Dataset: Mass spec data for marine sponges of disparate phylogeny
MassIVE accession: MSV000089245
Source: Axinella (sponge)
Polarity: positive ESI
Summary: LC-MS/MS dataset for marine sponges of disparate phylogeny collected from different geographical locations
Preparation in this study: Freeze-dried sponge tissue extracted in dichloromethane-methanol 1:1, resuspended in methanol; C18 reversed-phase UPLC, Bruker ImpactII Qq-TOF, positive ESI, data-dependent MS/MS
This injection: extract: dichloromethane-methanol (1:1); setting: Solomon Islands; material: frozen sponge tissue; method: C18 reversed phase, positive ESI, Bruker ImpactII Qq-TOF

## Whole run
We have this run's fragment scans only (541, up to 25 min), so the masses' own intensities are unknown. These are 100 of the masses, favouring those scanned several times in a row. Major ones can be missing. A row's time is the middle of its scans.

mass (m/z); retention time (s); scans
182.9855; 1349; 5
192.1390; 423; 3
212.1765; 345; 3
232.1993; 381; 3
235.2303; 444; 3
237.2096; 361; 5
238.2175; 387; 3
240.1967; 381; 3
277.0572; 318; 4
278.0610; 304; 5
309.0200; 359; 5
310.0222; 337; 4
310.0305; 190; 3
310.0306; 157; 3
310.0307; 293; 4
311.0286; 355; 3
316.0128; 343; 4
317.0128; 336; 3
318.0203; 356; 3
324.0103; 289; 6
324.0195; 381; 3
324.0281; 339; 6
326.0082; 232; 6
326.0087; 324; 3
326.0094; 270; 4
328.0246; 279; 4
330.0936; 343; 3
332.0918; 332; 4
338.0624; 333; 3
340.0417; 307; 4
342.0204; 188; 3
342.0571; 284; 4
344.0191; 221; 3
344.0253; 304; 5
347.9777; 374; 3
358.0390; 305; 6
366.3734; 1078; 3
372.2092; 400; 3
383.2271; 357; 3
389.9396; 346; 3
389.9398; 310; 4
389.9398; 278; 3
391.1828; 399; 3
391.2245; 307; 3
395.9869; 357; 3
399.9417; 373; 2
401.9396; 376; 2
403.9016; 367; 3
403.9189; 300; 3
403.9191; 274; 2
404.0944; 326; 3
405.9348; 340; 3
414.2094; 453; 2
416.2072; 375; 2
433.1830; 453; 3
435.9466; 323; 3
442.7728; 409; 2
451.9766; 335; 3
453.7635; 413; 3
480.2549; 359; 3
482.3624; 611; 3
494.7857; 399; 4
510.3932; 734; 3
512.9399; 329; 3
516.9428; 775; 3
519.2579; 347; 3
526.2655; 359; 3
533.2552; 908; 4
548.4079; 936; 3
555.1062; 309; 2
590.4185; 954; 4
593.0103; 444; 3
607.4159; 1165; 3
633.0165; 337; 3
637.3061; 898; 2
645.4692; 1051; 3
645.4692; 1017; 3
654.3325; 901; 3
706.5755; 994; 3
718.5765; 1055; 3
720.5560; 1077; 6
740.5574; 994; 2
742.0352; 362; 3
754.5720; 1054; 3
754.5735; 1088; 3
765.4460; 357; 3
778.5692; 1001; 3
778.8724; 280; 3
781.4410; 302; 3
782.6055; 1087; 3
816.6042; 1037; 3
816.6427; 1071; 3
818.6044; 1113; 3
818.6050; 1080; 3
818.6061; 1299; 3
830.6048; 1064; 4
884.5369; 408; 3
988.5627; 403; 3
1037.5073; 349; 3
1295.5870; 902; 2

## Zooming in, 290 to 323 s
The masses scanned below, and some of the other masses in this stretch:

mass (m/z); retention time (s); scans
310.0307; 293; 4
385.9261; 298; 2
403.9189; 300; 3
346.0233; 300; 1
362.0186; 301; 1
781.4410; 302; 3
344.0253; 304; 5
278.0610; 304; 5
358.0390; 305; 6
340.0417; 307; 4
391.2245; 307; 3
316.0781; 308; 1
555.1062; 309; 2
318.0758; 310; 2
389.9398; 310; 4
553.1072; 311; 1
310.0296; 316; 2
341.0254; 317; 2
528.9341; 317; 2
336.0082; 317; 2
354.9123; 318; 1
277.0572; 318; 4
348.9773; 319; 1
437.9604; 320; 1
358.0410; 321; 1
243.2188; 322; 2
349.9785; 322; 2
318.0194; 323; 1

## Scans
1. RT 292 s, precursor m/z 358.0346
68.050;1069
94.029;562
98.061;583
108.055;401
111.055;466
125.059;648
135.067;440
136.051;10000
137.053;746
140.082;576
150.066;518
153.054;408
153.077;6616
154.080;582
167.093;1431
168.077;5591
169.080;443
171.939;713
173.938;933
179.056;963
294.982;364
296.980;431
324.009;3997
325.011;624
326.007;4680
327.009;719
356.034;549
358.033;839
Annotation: Mass differences fit CH4O to 326.007. Low-mass fragments fit 140.082 C6H10N3O+, 98.061 C5H8NO+, 94.029 C5H4NO+, 68.050 C4H6N+. Formula: undetermined. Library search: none.

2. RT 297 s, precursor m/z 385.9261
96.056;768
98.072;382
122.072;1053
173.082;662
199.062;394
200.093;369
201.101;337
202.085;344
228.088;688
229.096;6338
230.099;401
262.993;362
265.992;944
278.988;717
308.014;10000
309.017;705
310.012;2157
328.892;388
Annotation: Likely formula C11H9Br2N5O ([M+H]+, ion C11H10Br2N5O+). Some main peaks are unassigned, so the spectrum may be mixed.

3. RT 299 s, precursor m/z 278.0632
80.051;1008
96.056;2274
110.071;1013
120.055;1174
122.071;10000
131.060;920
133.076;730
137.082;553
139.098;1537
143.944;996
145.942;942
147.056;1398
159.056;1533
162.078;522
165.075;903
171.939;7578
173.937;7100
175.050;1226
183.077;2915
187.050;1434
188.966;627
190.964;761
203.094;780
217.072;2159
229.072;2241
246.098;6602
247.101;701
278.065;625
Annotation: Low-mass fragments fit 139.098 C6H11N4+, 131.060 C8H7N2+. Formula: undetermined. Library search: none.

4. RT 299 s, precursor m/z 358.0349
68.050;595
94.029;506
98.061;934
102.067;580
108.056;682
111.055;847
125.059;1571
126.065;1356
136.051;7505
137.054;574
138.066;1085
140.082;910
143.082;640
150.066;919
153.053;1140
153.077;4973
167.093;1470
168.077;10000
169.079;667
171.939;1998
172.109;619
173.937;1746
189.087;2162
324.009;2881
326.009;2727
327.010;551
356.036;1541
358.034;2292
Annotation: Mass differences fit CH4O to 326.009. Low-mass fragments fit 143.082 C6H11N2O2+, 138.066 C6H8N3O+, 111.055 C5H7N2O+, 108.056 C5H6N3+, 98.061 C5H8NO+, 68.050 C4H6N+. Formula: undetermined. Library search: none.

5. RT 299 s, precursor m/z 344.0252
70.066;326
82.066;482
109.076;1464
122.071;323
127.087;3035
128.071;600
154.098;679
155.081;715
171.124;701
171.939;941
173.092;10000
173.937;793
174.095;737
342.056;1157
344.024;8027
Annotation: Likely formula C12H14BrN3O4 ([M+H]+, ion C12H15BrN3O4+). Estimated probability 0.93.
Peak formulas, by exact mass: m/z 82.066 C5H8N+; m/z 109.076 C6H9N2+; m/z 127.087 C6H11N2O+; m/z 128.071 C6H10NO2+; m/z 154.098 C7H12N3O+ (loss of C5H3BrO3); m/z 155.081 C7H11N2O2+ (loss of C5H4BrNO2); m/z 171.939 C5H3BrNO+ (loss of C7H12N2O3); m/z 173.092 C7H13N2O3+ (loss of C5H2BrNO); m/z 344.024 C12H15BrN3O4+ (precursor)
Structure candidates for C12H14BrN3O4 [M+H]+, most likely first: manzacidin A, CC1(COC(=O)c2cc(Br)c[nH]2)CC(C(=O)O)N=CN1, p=0.62; CC1(COC(=O)c2ccc(Br)[nH]2)CC(C(=O)O)N=CN1, p=0.04; not listed, p=0.34

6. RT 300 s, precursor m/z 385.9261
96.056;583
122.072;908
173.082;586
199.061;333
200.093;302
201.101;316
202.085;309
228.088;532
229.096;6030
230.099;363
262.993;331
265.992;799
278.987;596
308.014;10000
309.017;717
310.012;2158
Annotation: Likely formula C11H9Br2N5O ([M+H]+, ion C11H10Br2N5O+). Some main peaks are unassigned, so the spectrum may be mixed.

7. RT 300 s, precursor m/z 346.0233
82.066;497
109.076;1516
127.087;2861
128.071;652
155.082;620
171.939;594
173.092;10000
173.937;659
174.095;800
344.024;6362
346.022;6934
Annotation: Low-mass fragments fit 127.087 C6H11N2O+, 109.076 C6H9N2+. Formula: undetermined. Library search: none.

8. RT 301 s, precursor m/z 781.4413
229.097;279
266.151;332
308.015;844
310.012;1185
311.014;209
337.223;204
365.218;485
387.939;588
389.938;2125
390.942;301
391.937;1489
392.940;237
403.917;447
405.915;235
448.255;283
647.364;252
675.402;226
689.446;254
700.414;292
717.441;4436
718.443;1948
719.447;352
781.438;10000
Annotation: Tentatively Hymenamide F, CC(C)CC1NC(=O)C(CC[S+](C)[O-])NC(=O)C(C(C)C)NC(=O)C(C)NC(=O)C2CCCN2C(=O)C2CCCN2C(=O)C(CCCNC(=N)N)NC1=O or a related isomer (C35H60N10O8S, [M+H]+). Estimated probability 0.51. Likely class: Carboxylic acids and derivatives. A better scan would help confirm this.
Peak formulas, by exact mass: m/z 700.414 C34H54N9O7+; m/z 781.438 C35H61N10O8S+ (precursor)
Structure candidates for C35H60N10O8S [M+H]+, most likely first: Hymenamide F, CC(C)CC1NC(=O)C(CC[S+](C)[O-])NC(=O)C(C(C)C)NC(=O)C(C)NC(=O)C2CCCN2C(=O)C2CCCN2C(=O)C(CCCNC(=N)N)NC1=O, p=0.19; not listed, p=0.81

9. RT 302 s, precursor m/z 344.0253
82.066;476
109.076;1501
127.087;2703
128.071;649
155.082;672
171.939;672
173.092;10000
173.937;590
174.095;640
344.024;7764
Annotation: Likely formula C12H14BrN3O4 ([M+H]+, ion C12H15BrN3O4+). Estimated probability 0.94.
Peak formulas, by exact mass: m/z 82.066 C5H8N+; m/z 109.076 C6H9N2+; m/z 127.087 C6H11N2O+; m/z 128.071 C6H10NO2+; m/z 155.082 C7H11N2O2+ (loss of C5H4BrNO2); m/z 171.939 C5H3BrNO+ (loss of C7H12N2O3); m/z 173.092 C7H13N2O3+ (loss of C5H2BrNO); m/z 344.024 C12H15BrN3O4+ (precursor)
Structure candidates for C12H14BrN3O4 [M+H]+, most likely first: manzacidin A, CC1(COC(=O)c2cc(Br)c[nH]2)CC(C(=O)O)N=CN1, p=0.62; CC1(COC(=O)c2ccc(Br)[nH]2)CC(C(=O)O)N=CN1, p=0.04; not listed, p=0.34

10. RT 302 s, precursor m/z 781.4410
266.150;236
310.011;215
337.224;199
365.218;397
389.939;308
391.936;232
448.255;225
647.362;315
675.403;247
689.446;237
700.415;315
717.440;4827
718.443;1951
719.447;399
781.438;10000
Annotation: Tentatively Hymenamide F, CC(C)CC1NC(=O)C(CC[S+](C)[O-])NC(=O)C(C(C)C)NC(=O)C(C)NC(=O)C2CCCN2C(=O)C2CCCN2C(=O)C(CCCNC(=N)N)NC1=O or a related isomer (C35H60N10O8S, [M+H]+). Estimated probability 0.52.
Peak formulas, by exact mass: m/z 675.403 C33H55N8O5S+ (loss of C2H6N2O3); m/z 717.440 C34H57N10O7+ (loss of CH4OS); m/z 781.438 C35H61N10O8S+ (precursor)
Structure candidates for C35H60N10O8S [M+H]+, most likely first: Hymenamide F, CC(C)CC1NC(=O)C(CC[S+](C)[O-])NC(=O)C(C(C)C)NC(=O)C(C)NC(=O)C2CCCN2C(=O)C2CCCN2C(=O)C(CCCNC(=N)N)NC1=O, p=0.23; not listed, p=0.77

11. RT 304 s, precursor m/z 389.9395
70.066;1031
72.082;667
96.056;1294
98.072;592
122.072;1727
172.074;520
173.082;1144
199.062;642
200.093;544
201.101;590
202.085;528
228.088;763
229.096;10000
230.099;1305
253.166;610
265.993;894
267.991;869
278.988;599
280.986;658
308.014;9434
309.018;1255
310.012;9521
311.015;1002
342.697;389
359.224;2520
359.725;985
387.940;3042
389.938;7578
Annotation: Likely inorganic or metal-containing ion. A better scan would help confirm this. Estimated probability 0.76.

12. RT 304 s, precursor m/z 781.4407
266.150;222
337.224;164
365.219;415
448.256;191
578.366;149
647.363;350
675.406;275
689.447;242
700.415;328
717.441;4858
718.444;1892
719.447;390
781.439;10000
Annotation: Tentatively Hymenamide F, CC(C)CC1NC(=O)C(CC[S+](C)[O-])NC(=O)C(C(C)C)NC(=O)C(C)NC(=O)C2CCCN2C(=O)C2CCCN2C(=O)C(CCCNC(=N)N)NC1=O or a related isomer (C35H60N10O8S, [M+H]+). Estimated probability 0.52.
Structure candidates for C35H60N10O8S [M+H]+, most likely first: Hymenamide F, CC(C)CC1NC(=O)C(CC[S+](C)[O-])NC(=O)C(C(C)C)NC(=O)C(C)NC(=O)C2CCCN2C(=O)C2CCCN2C(=O)C(CCCNC(=N)N)NC1=O, p=0.23; not listed, p=0.77

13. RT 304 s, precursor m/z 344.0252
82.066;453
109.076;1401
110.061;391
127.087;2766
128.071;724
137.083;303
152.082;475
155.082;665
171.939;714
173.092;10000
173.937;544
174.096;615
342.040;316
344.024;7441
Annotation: Likely formula C12H14BrN3O4 ([M+H]+, ion C12H15BrN3O4+). Estimated probability 0.94.
Peak formulas, by exact mass: m/z 82.066 C5H8N+; m/z 109.076 C6H9N2+; m/z 127.087 C6H11N2O+; m/z 128.071 C6H10NO2+; m/z 152.082 C7H10N3O+ (loss of C5H5BrO3); m/z 155.082 C7H11N2O2+ (loss of C5H4BrNO2); m/z 171.939 C5H3BrNO+ (loss of C7H12N2O3); m/z 173.092 C7H13N2O3+ (loss of C5H2BrNO); m/z 344.024 C12H15BrN3O4+ (precursor)
Structure candidates for C12H14BrN3O4 [M+H]+, most likely first: manzacidin A, CC1(COC(=O)c2cc(Br)c[nH]2)CC(C(=O)O)N=CN1, p=0.62; CC1(COC(=O)c2ccc(Br)[nH]2)CC(C(=O)O)N=CN1, p=0.04; not listed, p=0.34

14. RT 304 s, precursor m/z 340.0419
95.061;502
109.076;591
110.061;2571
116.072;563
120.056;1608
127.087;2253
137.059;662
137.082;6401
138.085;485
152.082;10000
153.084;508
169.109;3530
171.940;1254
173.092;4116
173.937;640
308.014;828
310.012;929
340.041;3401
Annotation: Likely formula C12H14BrN5O2 ([M+H]+, ion C12H15BrN5O2+). Estimated probability 0.96.
Peak formulas, by exact mass: m/z 95.061 C5H7N2+; m/z 109.076 C6H9N2+; m/z 110.061 C6H8NO+; m/z 116.072 C5H10NO2+; m/z 120.056 C6H6N3+; m/z 127.087 C6H11N2O+; m/z 137.059 C8H9O2+; m/z 137.082 C6H9N4+; m/z 152.082 C7H10N3O+ (loss of C5H5BrN2O); m/z 169.109 C7H13N4O+ (loss of C5H2BrNO); m/z 171.940 C5H3BrNO+ (loss of C7H12N4O); m/z 308.014 C11H11BrN5O+ (loss of CH4O); m/z 340.041 C12H15BrN5O2+ (precursor)

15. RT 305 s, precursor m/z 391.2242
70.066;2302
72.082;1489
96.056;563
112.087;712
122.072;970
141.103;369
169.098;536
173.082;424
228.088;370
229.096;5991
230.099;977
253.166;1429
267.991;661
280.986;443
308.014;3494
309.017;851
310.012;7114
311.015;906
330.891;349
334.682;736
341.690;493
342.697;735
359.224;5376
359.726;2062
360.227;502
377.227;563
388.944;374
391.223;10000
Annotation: Low-mass fragments fit 141.103 C7H13N2O+, 72.082 C4H10N+, 70.066 C4H8N+. Commonly read as 70.066 (proline immonium), though other structures fit. Formula: undetermined. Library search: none.

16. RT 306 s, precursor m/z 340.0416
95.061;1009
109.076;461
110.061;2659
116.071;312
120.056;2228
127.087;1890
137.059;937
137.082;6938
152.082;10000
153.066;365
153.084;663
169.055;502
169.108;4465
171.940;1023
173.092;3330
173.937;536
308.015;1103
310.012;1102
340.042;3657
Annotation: Likely formula C12H14BrN5O2 ([M+H]+, ion C12H15BrN5O2+). Estimated probability 0.97.
Peak formulas, by exact mass: m/z 95.061 C5H7N2+; m/z 109.076 C6H9N2+; m/z 110.061 C6H8NO+; m/z 120.056 C6H6N3+; m/z 127.087 C6H11N2O+; m/z 137.082 C6H9N4+; m/z 152.082 C7H10N3O+ (loss of C5H5BrN2O); m/z 169.108 C7H13N4O+ (loss of C5H2BrNO); m/z 171.940 C5H3BrNO+ (loss of C7H12N4O); m/z 308.015 C11H11BrN5O+ (loss of CH4O); m/z 340.042 C12H15BrN5O2+ (precursor)

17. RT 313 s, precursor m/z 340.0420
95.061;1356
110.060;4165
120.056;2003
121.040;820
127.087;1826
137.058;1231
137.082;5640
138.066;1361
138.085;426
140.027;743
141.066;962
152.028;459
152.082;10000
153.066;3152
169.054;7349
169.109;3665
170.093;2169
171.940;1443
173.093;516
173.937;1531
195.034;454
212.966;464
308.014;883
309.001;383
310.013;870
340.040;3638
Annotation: Likely formula C12H14BrN5O2 ([M+H]+, ion C12H15BrN5O2+). Estimated probability 0.94.
Peak formulas, by exact mass: m/z 95.061 C5H7N2+; m/z 110.060 C6H8NO+; m/z 120.056 C6H6N3+; m/z 121.040 C6H5N2O+; m/z 127.087 C6H11N2O+; m/z 137.058 C6H7N3O+•; m/z 137.082 C6H9N4+; m/z 138.066 C6H8N3O+; m/z 141.066 C6H9N2O2+ (loss of C6H6BrN3); m/z 152.082 C7H10N3O+ (loss of C5H5BrN2O); m/z 153.066 C7H9N2O2+ (loss of C5H6BrN3); m/z 169.109 C7H13N4O+ (loss of C5H2BrNO); m/z 170.093 C7H12N3O2+ (loss of C5H3BrN2); m/z 171.940 C5H3BrNO+ (loss of C7H12N4O); m/z 212.966 C7H6BrN2O+ (loss of C5H9N3O); m/z 308.014 C11H11BrN5O+ (loss of CH4O); m/z 340.040 C12H15BrN5O2+ (precursor)

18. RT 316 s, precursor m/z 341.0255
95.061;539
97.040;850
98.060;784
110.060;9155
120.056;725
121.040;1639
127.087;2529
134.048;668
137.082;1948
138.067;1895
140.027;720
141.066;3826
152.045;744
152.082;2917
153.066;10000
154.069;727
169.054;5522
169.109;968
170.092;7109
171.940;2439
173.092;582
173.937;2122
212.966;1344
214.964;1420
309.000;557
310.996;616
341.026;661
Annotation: Likely formula C12H13BrN4O3 ([M+H]+, ion C12H14BrN4O3+). Estimated probability 0.97.
Peak formulas, by exact mass: m/z 95.061 C5H7N2+; m/z 97.040 C4H5N2O+; m/z 98.060 C5H8NO+; m/z 110.060 C6H8NO+; m/z 120.056 C6H6N3+; m/z 121.040 C6H5N2O+; m/z 127.087 C6H11N2O+; m/z 137.082 C6H9N4+; m/z 138.067 C6H8N3O+; m/z 141.066 C6H9N2O2+ (loss of C6H5BrN2O); m/z 152.045 C6H6N3O2+ (loss of C6H8BrNO); m/z 152.082 C7H10N3O+ (loss of C5H4BrNO2); m/z 153.066 C7H9N2O2+ (loss of C5H5BrN2O); m/z 170.092 C7H12N3O2+ (loss of C5H2BrNO); m/z 171.940 C5H3BrNO+ (loss of C7H11N3O2); m/z 212.966 C7H6BrN2O+ (loss of C5H8N2O2); m/z 309.000 C11H10BrN4O2+ (loss of CH4O); m/z 341.026 C12H14BrN4O3+ (precursor)

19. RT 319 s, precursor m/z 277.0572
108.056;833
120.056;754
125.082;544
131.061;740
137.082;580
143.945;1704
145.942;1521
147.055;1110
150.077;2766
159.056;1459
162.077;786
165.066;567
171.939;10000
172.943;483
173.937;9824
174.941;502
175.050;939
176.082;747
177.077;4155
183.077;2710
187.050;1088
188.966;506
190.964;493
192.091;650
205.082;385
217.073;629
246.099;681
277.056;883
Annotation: Low-mass fragments fit 131.061 C8H7N2+, 120.056 C6H6N3+. Formula: undetermined. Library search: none.

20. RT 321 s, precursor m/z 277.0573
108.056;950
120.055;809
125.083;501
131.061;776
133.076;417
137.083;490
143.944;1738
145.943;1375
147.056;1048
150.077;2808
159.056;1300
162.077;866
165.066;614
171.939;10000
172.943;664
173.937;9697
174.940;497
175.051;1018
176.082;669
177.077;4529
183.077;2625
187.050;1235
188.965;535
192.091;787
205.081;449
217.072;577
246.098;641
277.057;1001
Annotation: Low-mass fragments fit 131.061 C8H7N2+, 120.055 C6H6N3+. Formula: undetermined. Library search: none.

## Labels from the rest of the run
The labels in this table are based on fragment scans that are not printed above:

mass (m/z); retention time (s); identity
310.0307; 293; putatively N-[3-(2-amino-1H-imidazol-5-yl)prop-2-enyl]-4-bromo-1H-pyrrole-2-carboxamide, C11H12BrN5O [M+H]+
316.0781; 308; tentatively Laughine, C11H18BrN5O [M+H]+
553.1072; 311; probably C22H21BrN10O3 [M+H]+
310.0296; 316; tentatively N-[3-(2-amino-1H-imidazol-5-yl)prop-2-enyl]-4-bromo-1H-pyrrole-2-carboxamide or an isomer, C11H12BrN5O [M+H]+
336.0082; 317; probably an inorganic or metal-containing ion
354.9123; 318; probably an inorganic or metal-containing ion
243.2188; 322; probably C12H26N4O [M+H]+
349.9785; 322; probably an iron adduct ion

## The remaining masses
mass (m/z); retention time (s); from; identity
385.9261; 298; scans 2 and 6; probably C11H9Br2N5O [M+H]+ (the spectrum may be mixed)
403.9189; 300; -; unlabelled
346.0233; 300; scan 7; unlabelled
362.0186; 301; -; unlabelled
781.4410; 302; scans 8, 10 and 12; tentatively Hymenamide F or an isomer, C35H60N10O8S [M+H]+
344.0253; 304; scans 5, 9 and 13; probably C12H14BrN3O4 [M+H]+
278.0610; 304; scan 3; unlabelled
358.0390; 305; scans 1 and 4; unlabelled
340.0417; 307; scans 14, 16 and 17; probably C12H14BrN5O2 [M+H]+
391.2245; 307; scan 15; unlabelled
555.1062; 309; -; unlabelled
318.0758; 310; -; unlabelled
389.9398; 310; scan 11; probably an inorganic or metal-containing ion
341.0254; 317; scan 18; probably C12H13BrN4O3 [M+H]+
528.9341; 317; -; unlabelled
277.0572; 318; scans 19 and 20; unlabelled
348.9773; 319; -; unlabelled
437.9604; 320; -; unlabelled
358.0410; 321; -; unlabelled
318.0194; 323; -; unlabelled